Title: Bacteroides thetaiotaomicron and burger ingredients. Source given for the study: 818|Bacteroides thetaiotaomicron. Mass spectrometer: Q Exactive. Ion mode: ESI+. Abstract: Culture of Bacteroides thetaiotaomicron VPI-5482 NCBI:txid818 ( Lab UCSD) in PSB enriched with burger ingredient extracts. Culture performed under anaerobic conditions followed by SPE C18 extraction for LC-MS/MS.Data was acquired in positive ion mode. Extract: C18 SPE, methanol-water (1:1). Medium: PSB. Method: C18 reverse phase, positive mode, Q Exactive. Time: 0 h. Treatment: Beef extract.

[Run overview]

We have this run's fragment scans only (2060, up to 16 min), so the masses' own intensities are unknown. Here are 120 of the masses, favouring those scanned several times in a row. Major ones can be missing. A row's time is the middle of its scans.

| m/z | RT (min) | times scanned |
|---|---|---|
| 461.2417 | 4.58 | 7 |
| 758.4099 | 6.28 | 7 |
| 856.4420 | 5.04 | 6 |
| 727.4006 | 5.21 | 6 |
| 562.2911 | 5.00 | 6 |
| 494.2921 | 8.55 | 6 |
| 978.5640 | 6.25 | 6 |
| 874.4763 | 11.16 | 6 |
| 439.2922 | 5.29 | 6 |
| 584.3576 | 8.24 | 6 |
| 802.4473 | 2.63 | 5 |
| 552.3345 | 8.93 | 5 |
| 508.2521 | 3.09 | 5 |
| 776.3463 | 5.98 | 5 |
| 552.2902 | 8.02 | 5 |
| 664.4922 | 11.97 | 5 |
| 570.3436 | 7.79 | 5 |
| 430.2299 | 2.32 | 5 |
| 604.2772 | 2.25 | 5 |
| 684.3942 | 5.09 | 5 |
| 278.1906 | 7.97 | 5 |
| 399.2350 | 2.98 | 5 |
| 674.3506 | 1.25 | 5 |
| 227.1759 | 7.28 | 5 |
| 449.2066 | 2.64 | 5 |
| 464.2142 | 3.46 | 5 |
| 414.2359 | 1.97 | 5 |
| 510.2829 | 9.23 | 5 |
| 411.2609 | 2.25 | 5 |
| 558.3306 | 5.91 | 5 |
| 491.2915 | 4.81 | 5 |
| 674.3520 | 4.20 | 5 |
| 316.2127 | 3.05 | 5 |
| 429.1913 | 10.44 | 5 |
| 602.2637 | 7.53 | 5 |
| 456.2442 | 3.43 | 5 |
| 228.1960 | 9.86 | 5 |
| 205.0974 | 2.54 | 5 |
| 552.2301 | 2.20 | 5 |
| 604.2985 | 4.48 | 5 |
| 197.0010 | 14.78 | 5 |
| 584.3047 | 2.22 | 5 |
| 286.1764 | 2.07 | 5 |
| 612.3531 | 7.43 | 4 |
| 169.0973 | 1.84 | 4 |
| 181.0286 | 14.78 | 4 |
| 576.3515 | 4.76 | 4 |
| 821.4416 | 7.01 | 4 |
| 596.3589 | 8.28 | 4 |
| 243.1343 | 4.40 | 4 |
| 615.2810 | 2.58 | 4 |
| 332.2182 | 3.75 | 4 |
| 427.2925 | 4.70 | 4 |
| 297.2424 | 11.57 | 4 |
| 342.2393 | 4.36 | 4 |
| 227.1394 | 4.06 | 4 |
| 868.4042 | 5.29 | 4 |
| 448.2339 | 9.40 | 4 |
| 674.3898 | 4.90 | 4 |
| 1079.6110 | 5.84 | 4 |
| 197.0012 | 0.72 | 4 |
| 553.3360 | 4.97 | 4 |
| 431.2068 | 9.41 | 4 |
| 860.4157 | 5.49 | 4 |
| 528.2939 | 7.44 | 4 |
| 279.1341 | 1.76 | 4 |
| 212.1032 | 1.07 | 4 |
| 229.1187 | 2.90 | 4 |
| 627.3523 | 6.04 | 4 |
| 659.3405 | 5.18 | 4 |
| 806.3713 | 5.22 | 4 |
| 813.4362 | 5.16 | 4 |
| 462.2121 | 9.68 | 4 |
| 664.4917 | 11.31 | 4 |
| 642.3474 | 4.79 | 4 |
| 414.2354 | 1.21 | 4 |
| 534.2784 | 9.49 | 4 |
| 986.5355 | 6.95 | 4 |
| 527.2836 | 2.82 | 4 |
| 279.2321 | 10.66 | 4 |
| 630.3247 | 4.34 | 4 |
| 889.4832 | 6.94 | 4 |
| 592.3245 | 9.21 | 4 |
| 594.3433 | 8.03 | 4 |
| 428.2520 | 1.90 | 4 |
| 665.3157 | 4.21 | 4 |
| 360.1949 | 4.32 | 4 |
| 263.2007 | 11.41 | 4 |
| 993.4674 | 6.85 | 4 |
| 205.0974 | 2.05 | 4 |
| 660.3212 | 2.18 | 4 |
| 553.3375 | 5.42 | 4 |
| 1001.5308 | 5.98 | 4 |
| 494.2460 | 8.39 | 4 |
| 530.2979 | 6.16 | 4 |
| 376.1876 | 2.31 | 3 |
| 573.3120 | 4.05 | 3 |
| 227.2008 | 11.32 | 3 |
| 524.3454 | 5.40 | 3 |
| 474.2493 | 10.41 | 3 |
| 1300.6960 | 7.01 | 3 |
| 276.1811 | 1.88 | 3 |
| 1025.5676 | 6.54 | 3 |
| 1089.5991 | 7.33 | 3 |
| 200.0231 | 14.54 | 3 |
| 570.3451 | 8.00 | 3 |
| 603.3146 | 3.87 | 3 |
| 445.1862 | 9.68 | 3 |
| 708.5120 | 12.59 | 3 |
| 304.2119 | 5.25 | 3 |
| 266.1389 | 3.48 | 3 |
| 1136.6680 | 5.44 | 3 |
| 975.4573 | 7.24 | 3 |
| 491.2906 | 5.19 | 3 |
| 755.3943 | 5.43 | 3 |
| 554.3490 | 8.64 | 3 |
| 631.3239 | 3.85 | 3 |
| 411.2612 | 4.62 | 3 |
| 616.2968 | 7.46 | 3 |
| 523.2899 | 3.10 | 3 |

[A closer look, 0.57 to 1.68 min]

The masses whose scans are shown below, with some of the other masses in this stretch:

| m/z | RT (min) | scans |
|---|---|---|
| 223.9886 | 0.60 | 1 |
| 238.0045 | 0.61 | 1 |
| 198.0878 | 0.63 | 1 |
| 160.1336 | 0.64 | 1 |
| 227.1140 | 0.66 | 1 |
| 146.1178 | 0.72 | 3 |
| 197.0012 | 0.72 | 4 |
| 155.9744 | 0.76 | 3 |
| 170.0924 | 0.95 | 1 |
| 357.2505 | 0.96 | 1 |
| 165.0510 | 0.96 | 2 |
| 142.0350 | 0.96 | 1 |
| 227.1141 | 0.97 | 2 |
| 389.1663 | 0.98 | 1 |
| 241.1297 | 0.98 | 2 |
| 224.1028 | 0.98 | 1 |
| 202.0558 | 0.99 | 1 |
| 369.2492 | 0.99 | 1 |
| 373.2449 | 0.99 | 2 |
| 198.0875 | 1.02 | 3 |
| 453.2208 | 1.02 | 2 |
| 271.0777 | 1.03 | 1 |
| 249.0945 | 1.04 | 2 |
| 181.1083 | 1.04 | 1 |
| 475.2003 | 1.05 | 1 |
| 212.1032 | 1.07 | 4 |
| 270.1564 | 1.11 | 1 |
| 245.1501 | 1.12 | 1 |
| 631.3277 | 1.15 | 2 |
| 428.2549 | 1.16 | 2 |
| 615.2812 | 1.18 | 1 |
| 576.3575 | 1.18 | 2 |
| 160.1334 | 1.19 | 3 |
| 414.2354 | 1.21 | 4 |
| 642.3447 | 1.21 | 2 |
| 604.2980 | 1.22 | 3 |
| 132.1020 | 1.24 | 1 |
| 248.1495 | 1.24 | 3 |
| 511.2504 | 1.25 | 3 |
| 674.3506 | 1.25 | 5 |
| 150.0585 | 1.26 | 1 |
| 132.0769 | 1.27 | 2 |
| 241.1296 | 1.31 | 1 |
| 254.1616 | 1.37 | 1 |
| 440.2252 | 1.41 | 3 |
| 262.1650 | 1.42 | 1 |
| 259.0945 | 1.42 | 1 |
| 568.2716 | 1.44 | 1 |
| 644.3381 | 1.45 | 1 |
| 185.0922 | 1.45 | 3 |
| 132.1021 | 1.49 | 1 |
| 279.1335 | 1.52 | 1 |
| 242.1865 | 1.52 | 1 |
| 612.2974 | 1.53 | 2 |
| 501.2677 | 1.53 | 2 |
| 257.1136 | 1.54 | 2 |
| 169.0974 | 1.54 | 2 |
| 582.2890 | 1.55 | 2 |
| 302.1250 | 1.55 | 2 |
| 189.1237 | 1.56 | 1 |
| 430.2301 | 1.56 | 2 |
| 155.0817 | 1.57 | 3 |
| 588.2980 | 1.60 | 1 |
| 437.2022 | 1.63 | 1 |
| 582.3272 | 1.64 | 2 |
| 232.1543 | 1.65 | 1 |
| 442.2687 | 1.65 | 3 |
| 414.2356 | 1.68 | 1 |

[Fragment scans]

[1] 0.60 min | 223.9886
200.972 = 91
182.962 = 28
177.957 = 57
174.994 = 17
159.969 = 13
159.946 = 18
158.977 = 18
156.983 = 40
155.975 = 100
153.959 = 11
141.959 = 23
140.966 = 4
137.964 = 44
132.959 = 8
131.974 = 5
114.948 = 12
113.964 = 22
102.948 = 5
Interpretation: Likely inorganic or metal-containing ion. Confidence 0.80.

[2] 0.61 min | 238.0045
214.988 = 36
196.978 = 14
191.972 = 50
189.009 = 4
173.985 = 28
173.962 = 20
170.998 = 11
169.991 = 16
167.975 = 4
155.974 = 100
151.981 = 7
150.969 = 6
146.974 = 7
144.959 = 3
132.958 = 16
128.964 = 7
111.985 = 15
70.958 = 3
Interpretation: Likely inorganic or metal-containing ion. Confidence 0.80.

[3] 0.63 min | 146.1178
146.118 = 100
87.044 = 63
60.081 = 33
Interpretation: Ion formula C7H16NO2+; adduct and structure open. Confidence 1.00.
Fragment ions:
m/z 60.081 C3H10N+ loss of C4H6O2
m/z 87.044 C4H7O2+ loss of C3H9N
m/z 146.118 C7H16NO2+ (precursor)
Candidates for C7H16NO2 [M]+, with the chance of each:
Deoxycarnitine, C[N+](C)(C)CCCC(=O)O, p=22%
Acetylcholine, CC(=O)OCC[N+](C)(C)C, p=22%
not listed, p=56%

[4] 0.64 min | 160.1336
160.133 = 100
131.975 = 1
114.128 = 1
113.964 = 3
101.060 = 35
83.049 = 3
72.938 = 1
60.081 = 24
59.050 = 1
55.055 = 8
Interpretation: Ion formula C8H18NO2+; adduct and structure open. Confidence 1.00.
Fragment ions:
m/z 55.055 C4H7+ loss of C4H11NO2
m/z 60.081 C3H10N+ loss of C5H8O2
m/z 83.049 C5H7O+
m/z 101.060 C5H9O2+ loss of C3H9N
m/z 160.133 C8H18NO2+ (precursor)

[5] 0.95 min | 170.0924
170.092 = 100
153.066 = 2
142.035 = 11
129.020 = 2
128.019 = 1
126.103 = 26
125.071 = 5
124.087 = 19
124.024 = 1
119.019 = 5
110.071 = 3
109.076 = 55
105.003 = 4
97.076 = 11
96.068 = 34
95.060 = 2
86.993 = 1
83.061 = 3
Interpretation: Ion formula C7H12N3O2+; adduct and structure open. May be an in-source fragment. Confidence 1.00.
Fragment ions:
m/z 83.061 C4H7N2+ loss of C3H5NO2
m/z 97.076 C5H9N2+ loss of C2H3NO2
m/z 109.076 C6H9N2+ loss of CH3NO2
m/z 110.071 C5H8N3+ loss of C2H4O2
m/z 124.087 C6H10N3+ loss of CH2O2
m/z 125.071 C6H9N2O+ loss of CH3NO
m/z 126.103 C6H12N3+ loss of CO2
m/z 153.066 C7H9N2O2+ loss of NH3
m/z 170.092 C7H12N3O2+ (precursor)

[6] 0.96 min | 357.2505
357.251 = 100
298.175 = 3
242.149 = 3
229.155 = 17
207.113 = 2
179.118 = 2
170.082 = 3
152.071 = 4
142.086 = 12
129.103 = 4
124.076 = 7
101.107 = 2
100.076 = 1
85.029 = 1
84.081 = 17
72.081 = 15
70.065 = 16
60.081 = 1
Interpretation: Best ion formula, uncertain: C17H33N4O4+. The call may need more than this one scan. Confidence 0.67.
Fragment ions:
m/z 60.081 C3H10N+
m/z 70.065 C4H8N+
m/z 72.081 C4H10N+
m/z 84.081 C5H10N+
m/z 85.029 C4H5O2+
m/z 100.076 C5H10NO+
m/z 101.107 C5H13N2+
m/z 124.076 C7H10NO+
m/z 129.103 C6H13N2O+
m/z 142.086 C7H12NO2+
m/z 152.071 C8H10NO2+
m/z 170.082 C8H12NO3+ loss of C9H21N3O
m/z 179.118 C10H15N2O+ loss of C7H18N2O3
m/z 229.155 C11H21N2O3+ loss of C6H12N2O
m/z 242.149 C11H20N3O3+ loss of C6H13NO
m/z 298.175 C14H24N3O4+ loss of C3H9N
m/z 357.251 C17H33N4O4+ (precursor)

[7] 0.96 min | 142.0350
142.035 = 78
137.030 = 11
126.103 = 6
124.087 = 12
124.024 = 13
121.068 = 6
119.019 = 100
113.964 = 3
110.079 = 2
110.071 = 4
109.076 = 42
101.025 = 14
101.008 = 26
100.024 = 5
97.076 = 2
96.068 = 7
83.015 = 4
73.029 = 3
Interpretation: Probably not a sample metabolite as such: magnesium adduct ion, MgC4H8NO3+. This scan alone may not settle the call. Confidence 0.93.

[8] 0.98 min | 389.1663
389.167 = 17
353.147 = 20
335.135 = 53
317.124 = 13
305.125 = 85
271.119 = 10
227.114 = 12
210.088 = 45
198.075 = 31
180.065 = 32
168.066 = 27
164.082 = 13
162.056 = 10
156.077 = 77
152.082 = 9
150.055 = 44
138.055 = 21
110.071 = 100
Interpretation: C15H25N4O8+; most likely C15H24N4O8 as [M+H]+. No structure assigned. Confidence 0.99. Likely class: Peptidomimetics.
Fragment ions:
m/z 110.071 C5H8N3+
m/z 138.055 C7H8NO2+
m/z 150.055 C8H8NO2+
m/z 152.082 C7H10N3O+
m/z 156.077 C6H10N3O2+
m/z 162.056 C9H8NO2+
m/z 164.082 C8H10N3O+
m/z 168.066 C8H10NO3+
m/z 198.075 C7H10N4O3+•
m/z 210.088 C9H12N3O3+ loss of C6H13NO5
m/z 227.114 C9H15N4O3+ loss of C6H10O5
m/z 335.135 C15H19N4O5+ loss of 3 H2O
m/z 353.147 C15H21N4O6+ loss of 2 H2O
m/z 389.167 C15H25N4O8+ (precursor)
Candidates for C15H24N4O8 [M+H]+, with the chance of each:
O=C(CCNCC(=O)C(O)C(O)C(O)CO)NC(Cc1cnc[nH]1)C(=O)O (in silico), p=17%
O=C(CCNCC1(O)OC(CO)C(O)C1O)NC(Cc1cnc[nH]1)C(=O)O (in silico), p=3%
not listed, p=80%

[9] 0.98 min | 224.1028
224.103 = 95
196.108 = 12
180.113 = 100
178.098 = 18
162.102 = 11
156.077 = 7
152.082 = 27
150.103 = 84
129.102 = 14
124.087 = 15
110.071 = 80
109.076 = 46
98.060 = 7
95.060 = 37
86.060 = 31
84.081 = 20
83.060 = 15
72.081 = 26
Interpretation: Ion formula C10H14N3O3+; adduct and structure open. Confidence 0.95.
Fragment ions:
m/z 72.081 C4H10N+ loss of C6H4N2O3
m/z 83.060 C4H7N2+ loss of C6H7NO3
m/z 84.081 C5H10N+ loss of C5H4N2O3
m/z 86.060 C4H8NO+ loss of C6H6N2O2
m/z 95.060 C5H7N2+ loss of C5H7NO3
m/z 98.060 C5H8NO+ loss of C5H6N2O2
m/z 109.076 C6H9N2+ loss of C4H5NO3
m/z 110.071 C5H8N3+ loss of C5H6O3
m/z 124.087 C6H10N3+ loss of C4H4O3
m/z 150.103 C8H12N3+ loss of C2H2O3
m/z 152.082 C7H10N3O+ loss of C3H4O2
m/z 156.077 C6H10N3O2+ loss of C4H4O
m/z 162.102 C9H12N3+ loss of CH2O3
m/z 178.098 C9H12N3O+ loss of CH2O2
m/z 180.113 C9H14N3O+ loss of CO2
m/z 196.108 C9H14N3O2+ loss of CO
m/z 224.103 C10H14N3O3+ (precursor)

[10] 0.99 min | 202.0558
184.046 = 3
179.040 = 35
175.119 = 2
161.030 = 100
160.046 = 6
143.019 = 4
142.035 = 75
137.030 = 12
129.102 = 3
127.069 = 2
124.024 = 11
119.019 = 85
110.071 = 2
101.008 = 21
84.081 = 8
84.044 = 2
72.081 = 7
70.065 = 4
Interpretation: Mass differences fit C2H4O2 to 142.035.

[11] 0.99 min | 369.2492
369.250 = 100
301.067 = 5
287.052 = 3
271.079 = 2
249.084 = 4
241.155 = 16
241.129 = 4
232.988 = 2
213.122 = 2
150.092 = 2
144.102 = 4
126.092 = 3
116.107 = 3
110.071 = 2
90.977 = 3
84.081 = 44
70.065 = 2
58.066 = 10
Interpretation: Formula candidates: C18H33N4O4+, score 0.09. Small ions: 144.102 C7H14NO2+, 126.092 C7H12NO+, 116.107 C6H14NO+, 84.081 C5H10N+, 70.065 C4H8N+, 58.066 C3H8N+. Commonly read as 84.081 (lysine or pipecolate immonium), though other structures fit.

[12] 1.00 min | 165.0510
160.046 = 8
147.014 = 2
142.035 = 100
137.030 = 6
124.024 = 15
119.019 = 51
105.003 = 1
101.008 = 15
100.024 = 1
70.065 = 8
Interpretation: Probably not a sample metabolite as such: magnesium adduct ion, MgC6H9N2O2+. Confidence 0.94.

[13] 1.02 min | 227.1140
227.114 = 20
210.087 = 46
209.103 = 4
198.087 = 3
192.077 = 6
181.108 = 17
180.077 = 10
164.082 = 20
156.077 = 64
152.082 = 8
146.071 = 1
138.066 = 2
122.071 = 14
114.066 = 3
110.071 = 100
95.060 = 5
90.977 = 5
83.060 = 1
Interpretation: [M+H]+ of Carnosine (C9H14N4O3); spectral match. NCCC(=O)NC(Cc1c[nH]cn1)C(=O)O.
Fragment ions:
m/z 83.060 C4H7N2+ loss of C5H8N2O3
m/z 95.060 C5H7N2+ loss of C4H8N2O3
m/z 110.071 C5H8N3+ histidine immonium
m/z 122.071 C6H8N3+ loss of C3H7NO3
m/z 138.066 C6H8N3O+ loss of C3H7NO2
m/z 146.071 C8H8N3+
m/z 152.082 C7H10N3O+ loss of C2H5NO2
m/z 156.077 C6H10N3O2+ loss of C3H5NO
m/z 164.082 C8H10N3O+ loss of CH5NO2
m/z 180.077 C8H10N3O2+ loss of CH5NO
m/z 181.108 C8H13N4O+ loss of CH2O2
m/z 192.077 C9H10N3O2+ loss of H2O + NH3
m/z 198.087 C8H12N3O3+ loss of CH3N
m/z 209.103 C9H13N4O2+ loss of H2O
m/z 210.087 C9H12N3O3+ loss of NH3
m/z 227.114 C9H15N4O3+ (precursor)

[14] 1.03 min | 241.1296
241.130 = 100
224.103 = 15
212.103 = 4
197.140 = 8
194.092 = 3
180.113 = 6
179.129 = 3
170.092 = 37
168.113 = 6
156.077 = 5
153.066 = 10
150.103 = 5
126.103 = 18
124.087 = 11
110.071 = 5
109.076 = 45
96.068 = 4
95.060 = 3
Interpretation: Neutral formula C10H16N4O3 ([M+H]+); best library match Anserine, SMILES Cn1cncc1CC(NC(=O)CCN)C(=O)O. Stereochemistry is not determined.
Fragment ions:
m/z 95.060 C5H7N2+ loss of C5H10N2O3
m/z 109.076 C6H9N2+ loss of C4H8N2O3
m/z 110.071 C5H8N3+ histidine immonium
m/z 124.087 C6H10N3+ loss of C4H7NO3
m/z 126.103 C6H12N3+ loss of C4H5NO3
m/z 150.103 C8H12N3+ loss of C2H5NO3
m/z 153.066 C7H9N2O2+ loss of C3H8N2O
m/z 168.113 C8H14N3O+ loss of C2H3NO2
m/z 170.092 C7H12N3O2+ loss of C3H5NO
m/z 179.129 C9H15N4+ loss of CH2O3
m/z 180.113 C9H14N3O+ loss of CH3NO2
m/z 194.092 C9H12N3O2+ loss of CH5NO
m/z 197.140 C9H17N4O+ loss of CO2
m/z 212.103 C9H14N3O3+ loss of CH3N
m/z 224.103 C10H14N3O3+ loss of NH3
m/z 241.130 C10H17N4O3+ (precursor)

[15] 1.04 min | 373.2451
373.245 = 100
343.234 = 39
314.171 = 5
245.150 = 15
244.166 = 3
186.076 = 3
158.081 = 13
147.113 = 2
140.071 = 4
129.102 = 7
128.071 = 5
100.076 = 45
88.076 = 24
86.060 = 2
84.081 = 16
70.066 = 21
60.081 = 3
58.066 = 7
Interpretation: Ion formula C17H33N4O5+; adduct and structure open. Confidence 0.93.
Fragment ions:
m/z 58.066 C3H8N+
m/z 60.081 C3H10N+
m/z 70.066 C4H8N+
m/z 84.081 C5H10N+
m/z 86.060 C4H8NO+
m/z 88.076 C4H10NO+
m/z 100.076 C5H10NO+
m/z 128.071 C6H10NO2+
m/z 129.102 C6H13N2O+
m/z 140.071 C7H10NO2+
m/z 147.113 C6H15N2O2+
m/z 158.081 C7H12NO3+
m/z 186.076 C8H12NO4+ loss of C9H21N3O
m/z 244.166 C11H22N3O3+ loss of C6H11NO2
m/z 245.150 C11H21N2O4+ loss of C6H12N2O
m/z 314.171 C14H24N3O5+ loss of C3H9N
m/z 343.234 C16H31N4O4+ loss of CH2O
m/z 373.245 C17H33N4O5+ (precursor)

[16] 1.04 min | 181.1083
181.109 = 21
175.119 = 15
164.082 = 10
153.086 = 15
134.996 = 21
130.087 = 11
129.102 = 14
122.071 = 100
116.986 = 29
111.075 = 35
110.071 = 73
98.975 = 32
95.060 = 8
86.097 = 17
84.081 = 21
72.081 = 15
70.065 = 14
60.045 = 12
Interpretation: Best ion formula, uncertain: C8H13N4O+. May be an in-source fragment. Confidence 0.88.
Fragment ions:
m/z 60.045 C2H6NO+ loss of C6H7N3
m/z 70.065 C4H8N+ loss of C4H5N3O
m/z 72.081 C4H10N+ loss of C4H3N3O
m/z 84.081 C5H10N+ loss of C3H3N3O
m/z 86.097 C5H12N+ loss of C3HN3O
m/z 95.060 C5H7N2+ loss of C3H6N2O
m/z 110.071 C5H8N3+ loss of C3H5NO
m/z 122.071 C6H8N3+ loss of C2H5NO
m/z 164.082 C8H10N3O+ loss of NH3
m/z 181.109 C8H13N4O+ (precursor)

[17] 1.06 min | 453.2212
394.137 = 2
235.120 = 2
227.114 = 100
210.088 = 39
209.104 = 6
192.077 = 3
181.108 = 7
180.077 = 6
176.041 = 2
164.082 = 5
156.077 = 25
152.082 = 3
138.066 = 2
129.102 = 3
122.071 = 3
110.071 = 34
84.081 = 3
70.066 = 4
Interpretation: Elutes with scan 13, and together they fit one molecule, C9H14N4O3, as [M+H]+ there and [2M+H]+ here. That would make the ion C18H29N8O6+.
Fragment ions:
m/z 110.071 C5H8N3+
m/z 156.077 C6H10N3O2+
m/z 164.082 C8H10N3O+
m/z 180.077 C8H10N3O2+
m/z 181.108 C8H13N4O+
m/z 209.104 C9H13N4O2+
m/z 210.088 C9H12N3O3+
m/z 227.114 C9H15N4O3+

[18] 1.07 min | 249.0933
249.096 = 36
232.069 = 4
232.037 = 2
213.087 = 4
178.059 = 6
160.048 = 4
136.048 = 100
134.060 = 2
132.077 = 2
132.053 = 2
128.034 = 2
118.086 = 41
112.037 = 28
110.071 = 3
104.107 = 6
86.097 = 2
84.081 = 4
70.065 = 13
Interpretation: Unassigned.

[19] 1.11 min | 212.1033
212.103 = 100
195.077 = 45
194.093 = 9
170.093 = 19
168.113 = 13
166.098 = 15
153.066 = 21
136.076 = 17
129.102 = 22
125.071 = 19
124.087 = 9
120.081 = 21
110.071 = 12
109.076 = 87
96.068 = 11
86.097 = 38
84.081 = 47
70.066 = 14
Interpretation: Ion formula C9H14N3O3+; adduct and structure open. May be an in-source fragment. Confidence 1.00.
Fragment ions:
m/z 70.066 C4H8N+ loss of C5H6N2O3
m/z 84.081 C5H10N+ loss of C4H4N2O3
m/z 86.097 C5H12N+ loss of C4H2N2O3
m/z 109.076 C6H9N2+ loss of C3H5NO3
m/z 110.071 C5H8N3+ loss of C4H6O3
m/z 120.081 C8H10N+ loss of CH4N2O3
m/z 124.087 C6H10N3+ loss of C3H4O3
m/z 125.071 C6H9N2O+ loss of C3H5NO2
m/z 129.102 C6H13N2O+ loss of C3HNO2
m/z 136.076 C8H10NO+ loss of CH4N2O2
m/z 153.066 C7H9N2O2+ loss of C2H5NO
m/z 166.098 C8H12N3O+ loss of CH2O2
m/z 168.113 C8H14N3O+ loss of CO2
m/z 170.093 C7H12N3O2+ loss of C2H2O
m/z 194.093 C9H12N3O2+ loss of H2O
m/z 195.077 C9H11N2O3+ loss of NH3
m/z 212.103 C9H14N3O3+ (precursor)

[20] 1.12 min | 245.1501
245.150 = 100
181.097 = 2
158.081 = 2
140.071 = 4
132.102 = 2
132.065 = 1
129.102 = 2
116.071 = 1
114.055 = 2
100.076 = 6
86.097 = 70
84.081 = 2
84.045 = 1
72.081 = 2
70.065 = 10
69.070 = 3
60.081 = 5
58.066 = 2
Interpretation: C11H21N2O4+; most likely C11H20N2O4 as [M+H]+. No structure assigned. Confidence 0.87.
Fragment ions:
m/z 60.081 C3H10N+ loss of C8H11NO4
m/z 69.070 C5H9+ loss of C6H12N2O4
m/z 70.065 C4H8N+ loss of C7H13NO4
m/z 86.097 C5H12N+ loss of C6H9NO4
m/z 100.076 C5H10NO+ loss of C6H11NO3
m/z 140.071 C7H10NO2+ loss of C4H11NO2
m/z 245.150 C11H21N2O4+ (precursor)

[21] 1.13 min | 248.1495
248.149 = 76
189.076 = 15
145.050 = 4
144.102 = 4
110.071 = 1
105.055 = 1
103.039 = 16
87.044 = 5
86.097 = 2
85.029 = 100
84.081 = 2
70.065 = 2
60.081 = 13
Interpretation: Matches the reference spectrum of CAR 4:0;O: C11H21NO5, ion [M+H]+. The places of the oxygens and of any double bond are not determined.
Fragment ions:
m/z 60.081 C3H10N+ loss of C8H12O5
m/z 85.029 C4H5O2+ loss of C7H17NO3
m/z 103.039 C4H7O3+ loss of C7H15NO2
m/z 144.102 C7H14NO2+ loss of C4H8O3
m/z 189.076 C8H13O5+ loss of C3H9N
m/z 248.149 C11H22NO5+ (precursor)

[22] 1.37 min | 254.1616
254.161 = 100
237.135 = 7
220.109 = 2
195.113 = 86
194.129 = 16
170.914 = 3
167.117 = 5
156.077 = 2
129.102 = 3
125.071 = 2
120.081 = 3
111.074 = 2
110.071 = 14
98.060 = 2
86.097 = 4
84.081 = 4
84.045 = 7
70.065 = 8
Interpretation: Ion formula C11H20N5O2+; adduct and structure open. Confidence 1.00.
Fragment ions:
m/z 70.065 C4H8N+ loss of C7H12N4O2
m/z 84.045 C4H6NO+ loss of C7H14N4O
m/z 84.081 C5H10N+ loss of C6H10N4O2
m/z 86.097 C5H12N+ loss of C6H8N4O2
m/z 110.071 C5H8N3+ loss of C6H12N2O2
m/z 167.117 C9H15N2O+ loss of C2H5N3O
m/z 194.129 C10H16N3O+ loss of CH4N2O
m/z 195.113 C10H15N2O2+ loss of CH5N3
m/z 237.135 C11H17N4O2+ loss of NH3
m/z 254.161 C11H20N5O2+ (precursor)

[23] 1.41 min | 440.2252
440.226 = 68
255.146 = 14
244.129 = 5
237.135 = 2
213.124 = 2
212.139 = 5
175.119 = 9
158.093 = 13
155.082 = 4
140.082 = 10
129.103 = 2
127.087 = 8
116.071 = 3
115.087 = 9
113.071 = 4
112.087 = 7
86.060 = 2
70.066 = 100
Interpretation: C18H30N7O6+; most likely C18H29N7O6 as [M+H]+. No structure assigned. Confidence 0.91. Likely class: Polypeptides.
Fragment ions:
m/z 70.066 C4H8N+
m/z 112.087 C5H10N3+
m/z 115.087 C5H11N2O+
m/z 127.087 C6H11N2O+
m/z 140.082 C6H10N3O+
m/z 155.082 C7H11N2O2+
m/z 158.093 C6H12N3O2+
m/z 175.119 C6H15N4O2+
m/z 212.139 C10H18N3O2+
m/z 244.129 C10H18N3O4+ loss of C8H12N4O2
m/z 255.146 C11H19N4O3+ loss of C7H11N3O3
m/z 440.226 C18H30N7O6+ (precursor)
Candidates for C18H29N7O6 [M+H]+, with the chance of each:
N=C(N)NCCCC(NC(=O)C1CCCN1C(=O)CNC(=O)C1CCC(=O)N1)C(=O)O (in silico), p=16%
not listed, p=84%

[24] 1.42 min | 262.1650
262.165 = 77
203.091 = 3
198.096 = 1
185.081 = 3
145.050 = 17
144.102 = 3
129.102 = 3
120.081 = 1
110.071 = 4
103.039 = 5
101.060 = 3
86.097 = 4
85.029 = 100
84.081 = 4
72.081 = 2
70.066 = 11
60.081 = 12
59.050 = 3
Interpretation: CAR 5:0;O, C12H23NO5, [M+H]+; acylcarnitine by its class-specific fragments. Only the carbons, unsaturation and extra oxygens of the chain are known.
Fragment ions:
m/z 60.081 C3H10N+
m/z 70.066 C4H8N+ loss of C8H16O5
m/z 85.029 C4H5O2+ loss of C8H19NO3
m/z 86.097 C5H12N+ loss of C7H12O5
m/z 103.039 C4H7O3+ loss of C8H17NO2
m/z 145.050 C6H9O4+ loss of C6H15NO
m/z 262.165 C12H24NO5+ (precursor)

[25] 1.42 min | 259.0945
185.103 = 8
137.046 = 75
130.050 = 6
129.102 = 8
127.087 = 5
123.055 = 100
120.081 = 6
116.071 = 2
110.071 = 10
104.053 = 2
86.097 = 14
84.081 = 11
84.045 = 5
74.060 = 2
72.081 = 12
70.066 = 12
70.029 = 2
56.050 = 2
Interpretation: Small ions: 137.046 C5H5N4O+, 130.050 C5H8NO3+, 129.102 C6H13N2O+, 123.055 C6H7N2O+, 120.081 C8H10N+, 110.071 C5H8N3+, 86.097 C5H12N+, 84.081 C5H10N+, 84.045 C4H6NO+, 72.081 C4H10N+, 70.066 C4H8N+.

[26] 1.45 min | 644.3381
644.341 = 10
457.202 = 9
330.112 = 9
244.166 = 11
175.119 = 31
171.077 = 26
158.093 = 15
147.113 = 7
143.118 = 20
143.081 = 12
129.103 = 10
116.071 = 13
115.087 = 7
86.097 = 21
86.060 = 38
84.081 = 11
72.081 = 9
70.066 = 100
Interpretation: C26H46N9O10+; most likely C26H45N9O10 as [M+H]+. No structure assigned. Confidence 0.95.
Fragment ions:
m/z 70.066 C4H8N+
m/z 72.081 C4H10N+
m/z 84.081 C5H10N+
m/z 86.060 C4H8NO+
m/z 86.097 C5H12N+
m/z 115.087 C5H11N2O+
m/z 116.071 C5H10NO2+
m/z 129.103 C6H13N2O+
m/z 143.081 C6H11N2O2+
m/z 143.118 C7H15N2O+
m/z 147.113 C6H15N2O2+
m/z 158.093 C6H12N3O2+
m/z 171.077 C7H11N2O3+
m/z 175.119 C6H15N4O2+
m/z 244.166 C11H22N3O3+
m/z 457.202 C13H29N8O10+ loss of C13H17N
m/z 644.341 C26H46N9O10+ (precursor)

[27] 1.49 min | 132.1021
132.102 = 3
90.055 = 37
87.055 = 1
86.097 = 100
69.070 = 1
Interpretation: C6H14NO2+; most likely C6H13NO2 as [M+H]+. No structure assigned. Confidence 0.98.
Fragment ions:
m/z 86.097 C5H12N+ loss of CH2O2
m/z 90.055 C3H8NO2+ loss of C3H6
m/z 132.102 C6H14NO2+ (precursor)
Candidates for C6H13NO2 [M+H]+, with the chance of each:
Leucine, CC(C)CC(N)C(=O)O, p=28%
Isoleucine, CCC(C)C(N)C(=O)O, p=6%
not listed, p=66%

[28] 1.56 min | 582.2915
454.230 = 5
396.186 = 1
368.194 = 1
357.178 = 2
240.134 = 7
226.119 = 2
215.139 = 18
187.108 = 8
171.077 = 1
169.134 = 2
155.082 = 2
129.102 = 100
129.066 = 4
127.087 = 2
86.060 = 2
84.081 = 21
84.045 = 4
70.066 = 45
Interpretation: Small ions: 129.102 C6H13N2O+, 84.081 C5H10N+, 70.066 C4H8N+. Commonly read as 84.081 (lysine or pipecolate immonium), 70.066 (proline immonium), though other structures fit.

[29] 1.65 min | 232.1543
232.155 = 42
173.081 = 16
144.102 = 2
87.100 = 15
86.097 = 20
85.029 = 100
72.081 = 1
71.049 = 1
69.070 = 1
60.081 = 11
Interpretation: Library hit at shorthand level: CAR 4:0 | C11H22NO4 | [M]+. Branching and the place of the chain on the backbone are not determined.
Fragment ions:
m/z 60.081 C3H10N+ loss of C8H12O4
m/z 71.049 C4H7O+ loss of C7H15NO3
m/z 85.029 C4H5O2+ loss of C7H17NO2
m/z 144.102 C7H14NO2+ loss of C4H8O2
m/z 173.081 C8H13O4+ loss of C3H9N
m/z 232.155 C11H22NO4+ (precursor)

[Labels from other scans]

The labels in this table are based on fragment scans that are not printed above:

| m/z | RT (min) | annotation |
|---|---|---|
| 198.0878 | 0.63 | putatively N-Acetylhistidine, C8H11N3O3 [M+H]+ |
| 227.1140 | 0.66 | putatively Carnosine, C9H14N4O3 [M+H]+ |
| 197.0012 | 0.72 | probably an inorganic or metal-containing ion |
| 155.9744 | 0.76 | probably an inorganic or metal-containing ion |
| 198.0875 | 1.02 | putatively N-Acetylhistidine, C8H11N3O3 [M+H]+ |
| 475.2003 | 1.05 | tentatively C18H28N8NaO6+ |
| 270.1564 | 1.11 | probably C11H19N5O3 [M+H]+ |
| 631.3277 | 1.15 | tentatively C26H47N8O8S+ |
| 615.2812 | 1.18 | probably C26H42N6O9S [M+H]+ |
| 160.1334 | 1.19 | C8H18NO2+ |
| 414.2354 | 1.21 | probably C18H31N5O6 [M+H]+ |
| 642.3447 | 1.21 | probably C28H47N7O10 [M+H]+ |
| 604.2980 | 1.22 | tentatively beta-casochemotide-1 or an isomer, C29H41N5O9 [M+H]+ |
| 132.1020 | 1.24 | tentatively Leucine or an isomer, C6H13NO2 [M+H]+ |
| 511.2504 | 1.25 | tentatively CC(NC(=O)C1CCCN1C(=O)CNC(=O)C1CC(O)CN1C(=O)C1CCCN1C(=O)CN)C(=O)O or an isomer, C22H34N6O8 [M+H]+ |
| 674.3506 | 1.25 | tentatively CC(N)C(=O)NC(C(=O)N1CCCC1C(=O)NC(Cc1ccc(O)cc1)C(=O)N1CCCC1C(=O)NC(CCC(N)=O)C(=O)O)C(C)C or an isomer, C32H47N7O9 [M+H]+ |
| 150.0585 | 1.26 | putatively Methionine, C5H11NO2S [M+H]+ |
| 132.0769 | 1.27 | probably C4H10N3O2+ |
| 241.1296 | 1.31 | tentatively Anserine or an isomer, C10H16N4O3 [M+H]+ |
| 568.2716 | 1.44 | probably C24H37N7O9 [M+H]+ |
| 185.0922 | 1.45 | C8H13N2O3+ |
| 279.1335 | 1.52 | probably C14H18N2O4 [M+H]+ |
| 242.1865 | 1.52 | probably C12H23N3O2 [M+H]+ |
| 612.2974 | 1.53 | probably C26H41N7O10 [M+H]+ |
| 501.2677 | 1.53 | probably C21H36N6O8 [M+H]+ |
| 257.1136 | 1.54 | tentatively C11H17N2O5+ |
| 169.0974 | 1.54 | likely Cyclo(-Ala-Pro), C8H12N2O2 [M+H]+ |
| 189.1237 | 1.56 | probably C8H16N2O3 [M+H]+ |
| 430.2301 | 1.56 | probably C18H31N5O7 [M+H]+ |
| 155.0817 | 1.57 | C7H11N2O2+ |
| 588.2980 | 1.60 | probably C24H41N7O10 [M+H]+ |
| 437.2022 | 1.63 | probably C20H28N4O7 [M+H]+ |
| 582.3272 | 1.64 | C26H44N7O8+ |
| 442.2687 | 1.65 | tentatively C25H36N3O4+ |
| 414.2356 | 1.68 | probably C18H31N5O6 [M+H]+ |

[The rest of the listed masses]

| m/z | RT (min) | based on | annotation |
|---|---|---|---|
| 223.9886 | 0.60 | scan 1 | probably an inorganic or metal-containing ion |
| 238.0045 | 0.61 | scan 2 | probably an inorganic or metal-containing ion |
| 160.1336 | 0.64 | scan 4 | C8H18NO2+ |
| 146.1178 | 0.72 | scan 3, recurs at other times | C7H16NO2+ (perhaps background, or a peak's tail) |
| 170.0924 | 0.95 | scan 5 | C7H12N3O2+ |
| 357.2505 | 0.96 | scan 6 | tentatively C17H33N4O4+ |
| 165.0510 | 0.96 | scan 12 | probably a magnesium adduct ion |
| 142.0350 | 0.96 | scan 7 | probably a magnesium adduct ion |
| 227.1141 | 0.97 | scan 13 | putatively Carnosine, C9H14N4O3 [M+H]+ |
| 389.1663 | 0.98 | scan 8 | probably C15H24N4O8 [M+H]+ |
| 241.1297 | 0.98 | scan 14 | putatively Anserine, C10H16N4O3 [M+H]+ |
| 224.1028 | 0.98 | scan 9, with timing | probably [M+H-NH3]+ of the molecule that gives 241.1297 (putatively Anserine) |
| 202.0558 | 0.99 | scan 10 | unlabelled |
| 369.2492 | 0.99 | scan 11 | unlabelled |
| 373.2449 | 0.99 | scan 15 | C17H33N4O5+ |
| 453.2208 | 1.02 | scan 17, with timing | probably [2M+H]+ of the molecule that gives 227.1141 (putatively Carnosine) |
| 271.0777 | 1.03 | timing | probably [M+2Na-H]+ of the molecule that gives 227.1141 (putatively Carnosine) |
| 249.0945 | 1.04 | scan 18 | unlabelled |
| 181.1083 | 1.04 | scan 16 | tentatively C8H13N4O+ |
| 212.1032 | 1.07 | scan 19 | C9H14N3O3+ |
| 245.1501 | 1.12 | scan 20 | probably C11H20N2O4 [M+H]+ |
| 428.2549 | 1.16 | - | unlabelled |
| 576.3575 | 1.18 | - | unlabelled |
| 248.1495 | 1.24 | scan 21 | putatively CAR 4:0;O, C11H21NO5 [M+H]+ |
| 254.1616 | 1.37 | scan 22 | C11H20N5O2+ |
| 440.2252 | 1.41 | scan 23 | probably C18H29N7O6 [M+H]+ |
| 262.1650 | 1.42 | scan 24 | CAR 5:0;O, C12H23NO5 [M+H]+ |
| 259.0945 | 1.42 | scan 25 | unlabelled |
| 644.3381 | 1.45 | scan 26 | probably C26H45N9O10 [M+H]+ |
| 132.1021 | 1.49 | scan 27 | probably C6H13NO2 [M+H]+ |
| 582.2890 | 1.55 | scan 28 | unlabelled |
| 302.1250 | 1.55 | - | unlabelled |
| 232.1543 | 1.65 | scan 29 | putatively CAR 4:0, C11H22NO4 [M]+ |

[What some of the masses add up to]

- At 0.97 min, 3 masses probably come from one molecule, putatively Carnosine (C9H14N4O3): 227.1141 [M+H]+, 271.0777 [M+2Na-H]+ and 453.2208 [2M+H]+.
- At 0.98 min, 2 masses probably come from one molecule, putatively Anserine (C10H16N4O3): 241.1297 [M+H]+ and 224.1028 [M+H-NH3]+.